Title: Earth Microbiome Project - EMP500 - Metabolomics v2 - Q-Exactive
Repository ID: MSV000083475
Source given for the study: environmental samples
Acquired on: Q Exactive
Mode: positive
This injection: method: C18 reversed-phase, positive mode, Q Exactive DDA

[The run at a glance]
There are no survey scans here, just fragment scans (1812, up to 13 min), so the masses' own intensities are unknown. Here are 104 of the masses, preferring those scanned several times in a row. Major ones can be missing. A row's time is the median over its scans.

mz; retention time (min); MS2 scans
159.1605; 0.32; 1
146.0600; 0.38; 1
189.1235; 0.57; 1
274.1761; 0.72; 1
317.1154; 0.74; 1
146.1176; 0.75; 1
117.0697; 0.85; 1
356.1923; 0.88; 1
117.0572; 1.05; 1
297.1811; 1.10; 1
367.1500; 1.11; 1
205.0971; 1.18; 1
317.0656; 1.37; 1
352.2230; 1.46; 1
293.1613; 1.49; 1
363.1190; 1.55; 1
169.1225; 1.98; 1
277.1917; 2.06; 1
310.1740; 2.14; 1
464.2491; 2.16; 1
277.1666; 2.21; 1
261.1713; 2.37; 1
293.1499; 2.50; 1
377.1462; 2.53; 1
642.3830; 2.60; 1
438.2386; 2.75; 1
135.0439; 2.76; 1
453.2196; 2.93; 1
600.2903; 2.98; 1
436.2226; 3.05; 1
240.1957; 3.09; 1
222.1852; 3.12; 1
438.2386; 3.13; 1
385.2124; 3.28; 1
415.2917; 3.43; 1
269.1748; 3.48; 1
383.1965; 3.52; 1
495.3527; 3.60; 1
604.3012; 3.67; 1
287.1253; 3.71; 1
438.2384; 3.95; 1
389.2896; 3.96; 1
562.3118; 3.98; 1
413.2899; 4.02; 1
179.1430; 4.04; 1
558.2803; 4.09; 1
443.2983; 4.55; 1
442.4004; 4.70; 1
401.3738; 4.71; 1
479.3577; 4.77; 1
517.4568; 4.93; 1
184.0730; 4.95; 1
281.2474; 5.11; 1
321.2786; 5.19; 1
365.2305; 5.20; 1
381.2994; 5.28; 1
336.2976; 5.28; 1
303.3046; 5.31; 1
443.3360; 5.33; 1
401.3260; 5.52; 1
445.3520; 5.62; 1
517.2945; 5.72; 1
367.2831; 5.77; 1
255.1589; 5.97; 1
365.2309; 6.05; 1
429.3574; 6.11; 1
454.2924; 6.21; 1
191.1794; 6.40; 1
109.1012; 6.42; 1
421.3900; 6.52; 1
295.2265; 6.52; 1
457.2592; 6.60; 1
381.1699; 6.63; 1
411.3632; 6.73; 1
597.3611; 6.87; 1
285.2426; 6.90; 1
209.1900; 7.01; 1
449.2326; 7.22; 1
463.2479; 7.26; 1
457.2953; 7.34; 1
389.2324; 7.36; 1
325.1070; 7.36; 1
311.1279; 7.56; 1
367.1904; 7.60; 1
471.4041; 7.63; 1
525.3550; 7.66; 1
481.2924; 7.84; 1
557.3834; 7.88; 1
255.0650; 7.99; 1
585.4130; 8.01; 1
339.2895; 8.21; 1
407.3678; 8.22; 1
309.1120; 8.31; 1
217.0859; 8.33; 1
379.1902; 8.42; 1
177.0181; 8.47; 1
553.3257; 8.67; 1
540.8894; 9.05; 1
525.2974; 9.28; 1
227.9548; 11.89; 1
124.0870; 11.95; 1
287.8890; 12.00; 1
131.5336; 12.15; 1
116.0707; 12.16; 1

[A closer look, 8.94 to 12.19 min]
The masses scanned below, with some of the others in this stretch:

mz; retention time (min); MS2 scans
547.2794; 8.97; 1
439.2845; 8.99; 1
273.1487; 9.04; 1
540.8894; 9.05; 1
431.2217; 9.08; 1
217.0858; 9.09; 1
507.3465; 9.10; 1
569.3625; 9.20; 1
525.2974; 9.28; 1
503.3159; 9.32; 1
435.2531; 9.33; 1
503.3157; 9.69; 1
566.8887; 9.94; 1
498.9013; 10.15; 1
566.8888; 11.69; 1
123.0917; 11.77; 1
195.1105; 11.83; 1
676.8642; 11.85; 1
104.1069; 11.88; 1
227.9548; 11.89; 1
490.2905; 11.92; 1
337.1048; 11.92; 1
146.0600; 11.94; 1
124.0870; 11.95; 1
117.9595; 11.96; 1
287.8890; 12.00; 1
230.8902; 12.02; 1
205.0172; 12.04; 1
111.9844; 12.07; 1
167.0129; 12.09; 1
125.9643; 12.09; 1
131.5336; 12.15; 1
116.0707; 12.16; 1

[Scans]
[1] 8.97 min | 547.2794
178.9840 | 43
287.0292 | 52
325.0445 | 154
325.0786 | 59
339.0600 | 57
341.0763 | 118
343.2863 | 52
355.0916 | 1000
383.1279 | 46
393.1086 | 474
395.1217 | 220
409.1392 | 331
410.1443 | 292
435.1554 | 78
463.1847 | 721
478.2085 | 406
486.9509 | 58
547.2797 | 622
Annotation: Tentative formulas, best first: C28H45NaO7P+, score 0.64. The first would be C28H45O7P as [M+Na]+. Under C28H45NaO7P+: fragment formulas: 463.1847 C22H33NaO7P+, 435.1554 C20H29NaO7P+, 409.1392 C18H27NaO7P+, 395.1217 C17H25NaO7P+, 393.1086 C17H23NaO7P+, 355.0916 C14H21NaO7P+, 341.0763 C13H19NaO7P+, 339.0600 C13H17NaO7P+, 325.0445 C12H15NaO7P+, 287.0292 C9H13NaO7P+.

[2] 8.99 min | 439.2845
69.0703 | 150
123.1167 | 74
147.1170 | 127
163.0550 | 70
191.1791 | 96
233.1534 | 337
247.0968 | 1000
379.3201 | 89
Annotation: Best formula C28H38O4 as [M+H]+; not identified further.
Assigned peaks:
- m/z 69.0703 C5H9+
- m/z 147.1170 C11H15+
- m/z 163.0550 C13H7+
- m/z 191.1791 C14H23+
- m/z 233.1534 C15H21O2+
- m/z 247.0968 C14H15O4+

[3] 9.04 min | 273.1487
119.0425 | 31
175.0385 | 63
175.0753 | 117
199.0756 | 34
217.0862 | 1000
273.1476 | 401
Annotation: The ion is C17H21O3+. Estimated probability 0.99.
Structure candidates for C17H20O3 [M+H]+, most likely first:
- CCCc1cc(=O)oc2cc3c(cc12)CCC(C)(C)O3, p=0.08
- CC(C)=CCc1cc(C(=O)O)cc2c1OC(C)(C)C=C2, p=0.04
- something else, p=0.88
Assigned peaks:
- m/z 175.0385 C10H7O3+ loss of C7H14
- m/z 175.0753 C11H11O2+ loss of C6H10O
- m/z 217.0862 C13H13O3+ loss of C4H8
- m/z 273.1476 C17H21O3+ precursor

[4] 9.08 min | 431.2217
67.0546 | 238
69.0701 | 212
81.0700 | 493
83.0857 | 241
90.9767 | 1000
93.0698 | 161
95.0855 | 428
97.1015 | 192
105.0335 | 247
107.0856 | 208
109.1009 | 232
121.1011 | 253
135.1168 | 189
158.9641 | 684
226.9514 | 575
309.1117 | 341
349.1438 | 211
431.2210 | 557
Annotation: The ion is C28H31O4+. Estimated probability 0.93. Class: Benzene and substituted derivatives. A better scan would help confirm this.
Assigned peaks:
- m/z 67.0546 C5H7+
- m/z 69.0701 C5H9+
- m/z 81.0700 C6H9+
- m/z 83.0857 C6H11+
- m/z 93.0698 C7H9+
- m/z 95.0855 C7H11+
- m/z 97.1015 C7H13+
- m/z 105.0335 C7H5O+
- m/z 107.0856 C8H11+
- m/z 109.1009 C8H13+
- m/z 309.1117 C19H17O4+
- m/z 349.1438 C22H21O4+ loss of C6H10
- m/z 431.2210 C28H31O4+ precursor

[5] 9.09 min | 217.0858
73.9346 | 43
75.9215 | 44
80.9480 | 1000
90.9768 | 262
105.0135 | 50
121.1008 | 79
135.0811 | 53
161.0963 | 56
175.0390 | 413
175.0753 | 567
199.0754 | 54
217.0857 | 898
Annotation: Neutral losses: C2H2O to 175.0753, C3H6 to 175.0390.

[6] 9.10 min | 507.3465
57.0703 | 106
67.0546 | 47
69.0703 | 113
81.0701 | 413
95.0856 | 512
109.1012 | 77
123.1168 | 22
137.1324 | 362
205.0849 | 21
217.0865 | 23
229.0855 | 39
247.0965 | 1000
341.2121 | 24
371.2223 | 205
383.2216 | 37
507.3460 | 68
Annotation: Tentative composition C33H47O4+. Estimated probability 0.62.
Assigned peaks:
- m/z 57.0703 C4H9+
- m/z 67.0546 C5H7+
- m/z 69.0703 C5H9+
- m/z 81.0701 C6H9+
- m/z 95.0856 C7H11+
- m/z 109.1012 C8H13+
- m/z 137.1324 C10H17+
- m/z 247.0965 C14H15O4+
- m/z 371.2223 C23H31O4+
- m/z 507.3460 C33H47O4+ precursor

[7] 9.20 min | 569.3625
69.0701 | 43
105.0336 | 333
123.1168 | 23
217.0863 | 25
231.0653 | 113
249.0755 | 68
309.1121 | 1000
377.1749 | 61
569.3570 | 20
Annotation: The ion is C38H49O4+. Estimated probability 0.99.
Assigned peaks:
- m/z 69.0701 C5H9+
- m/z 105.0336 C7H5O+
- m/z 231.0653 C13H11O4+
- m/z 309.1121 C19H17O4+
- m/z 377.1749 C24H25O4+
- m/z 569.3570 C38H49O4+ precursor

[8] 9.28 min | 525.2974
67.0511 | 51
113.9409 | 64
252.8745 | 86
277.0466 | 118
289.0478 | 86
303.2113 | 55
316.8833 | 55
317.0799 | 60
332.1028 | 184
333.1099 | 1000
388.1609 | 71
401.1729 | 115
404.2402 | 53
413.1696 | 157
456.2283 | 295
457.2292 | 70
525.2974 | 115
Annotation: Likely formula C33H42O4 ([M+Na]+, ion C33H42NaO4+). Estimated probability 0.85.
Assigned peaks:
- m/z 277.0466 C15H10NaO4+
- m/z 289.0478 C16H10NaO4+
- m/z 303.2113 C23H27+
- m/z 332.1028 C19H17NaO4+•
- m/z 333.1099 C19H18NaO4+
- m/z 401.1729 C24H26NaO4+
- m/z 456.2283 C28H33NaO4+•
- m/z 525.2974 C33H42NaO4+ precursor

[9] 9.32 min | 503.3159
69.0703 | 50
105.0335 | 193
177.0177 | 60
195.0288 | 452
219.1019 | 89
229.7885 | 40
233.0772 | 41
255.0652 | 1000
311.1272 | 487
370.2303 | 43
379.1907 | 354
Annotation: Appears at about the same time as scan 8, and the two masses fit one molecule, C33H42O4, as [M+Na]+ there and [M+H]+ here. So this ion is probably C33H43O4+.
Assigned peaks:
- m/z 69.0703 C5H9+
- m/z 105.0335 C7H5O+
- m/z 177.0177 C9H5O4+
- m/z 219.1019 C13H15O3+
- m/z 255.0652 C15H11O4+
- m/z 311.1272 C19H19O4+
- m/z 379.1907 C24H27O4+

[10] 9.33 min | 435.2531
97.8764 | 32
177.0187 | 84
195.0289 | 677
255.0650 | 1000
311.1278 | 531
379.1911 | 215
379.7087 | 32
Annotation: Likely formula C28H34O4 ([M+H]+, ion C28H35O4+). Estimated probability 0.72. Class: Benzene and substituted derivatives.
Assigned peaks:
- m/z 177.0187 C9H5O4+
- m/z 255.0650 C15H11O4+
- m/z 311.1278 C19H19O4+
- m/z 379.1911 C24H27O4+ loss of C4H8

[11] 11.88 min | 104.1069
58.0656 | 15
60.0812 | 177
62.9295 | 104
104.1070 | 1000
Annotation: The ion is C5H14NO+. Estimated probability 1.00. Class: Organonitrogen compounds. May be an in-source fragment.
Assigned peaks:
- m/z 58.0656 C3H8N+ loss of C2H6O
- m/z 60.0812 C3H10N+ loss of C2H4O
- m/z 104.1070 C5H14NO+ precursor

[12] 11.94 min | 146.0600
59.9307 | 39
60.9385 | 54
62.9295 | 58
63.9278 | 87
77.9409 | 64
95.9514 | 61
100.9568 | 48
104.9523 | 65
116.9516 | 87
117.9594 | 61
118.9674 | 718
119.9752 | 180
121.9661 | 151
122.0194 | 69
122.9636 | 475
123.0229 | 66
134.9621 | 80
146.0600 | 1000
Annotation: Tentative composition C9H8NO+. Some main peaks are unassigned, so the spectrum may be mixed.

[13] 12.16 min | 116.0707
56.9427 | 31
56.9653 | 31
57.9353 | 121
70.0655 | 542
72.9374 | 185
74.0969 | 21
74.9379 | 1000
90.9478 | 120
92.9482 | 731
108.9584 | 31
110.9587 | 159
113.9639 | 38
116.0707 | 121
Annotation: The ion is C5H10NO2+. Some main peaks are unassigned, so the spectrum may be mixed.

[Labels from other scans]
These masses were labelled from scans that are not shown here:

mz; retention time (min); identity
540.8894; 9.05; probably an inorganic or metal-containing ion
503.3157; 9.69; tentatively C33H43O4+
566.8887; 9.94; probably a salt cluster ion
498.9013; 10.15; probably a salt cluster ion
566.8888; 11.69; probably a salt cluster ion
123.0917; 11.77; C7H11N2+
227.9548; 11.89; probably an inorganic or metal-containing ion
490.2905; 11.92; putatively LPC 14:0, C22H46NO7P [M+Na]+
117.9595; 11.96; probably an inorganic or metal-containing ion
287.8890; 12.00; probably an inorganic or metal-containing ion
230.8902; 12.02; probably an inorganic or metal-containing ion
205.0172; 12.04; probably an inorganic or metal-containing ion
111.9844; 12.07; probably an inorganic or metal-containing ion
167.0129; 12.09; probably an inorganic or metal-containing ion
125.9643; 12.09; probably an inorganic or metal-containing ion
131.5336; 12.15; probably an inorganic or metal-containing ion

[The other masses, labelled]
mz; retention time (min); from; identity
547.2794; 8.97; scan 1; no label
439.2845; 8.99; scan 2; probably C28H38O4 [M+H]+
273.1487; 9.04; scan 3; C17H21O3+
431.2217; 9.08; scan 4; probably C28H31O4+
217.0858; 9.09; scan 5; no label
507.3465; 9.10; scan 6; tentatively C33H47O4+
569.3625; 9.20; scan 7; C38H49O4+
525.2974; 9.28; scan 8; probably C33H42O4 [M+Na]+
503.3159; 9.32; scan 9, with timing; probably [M+H]+ of the molecule that gives 525.2974 (C33H42O4)
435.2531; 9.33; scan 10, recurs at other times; probably C28H34O4 [M+H]+ (perhaps background, or a peak's tail)
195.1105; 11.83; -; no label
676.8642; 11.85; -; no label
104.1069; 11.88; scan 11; C5H14NO+
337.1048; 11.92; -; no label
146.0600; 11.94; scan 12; tentatively C9H8NO+ (the spectrum may be mixed)
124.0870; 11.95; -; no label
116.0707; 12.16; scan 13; probably C5H10NO2+ (the spectrum may be mixed)

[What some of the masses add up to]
- At 9.28 min, 2 masses probably come from one molecule, C33H42O4: 525.2974 [M+Na]+ and 503.3159 [M+H]+.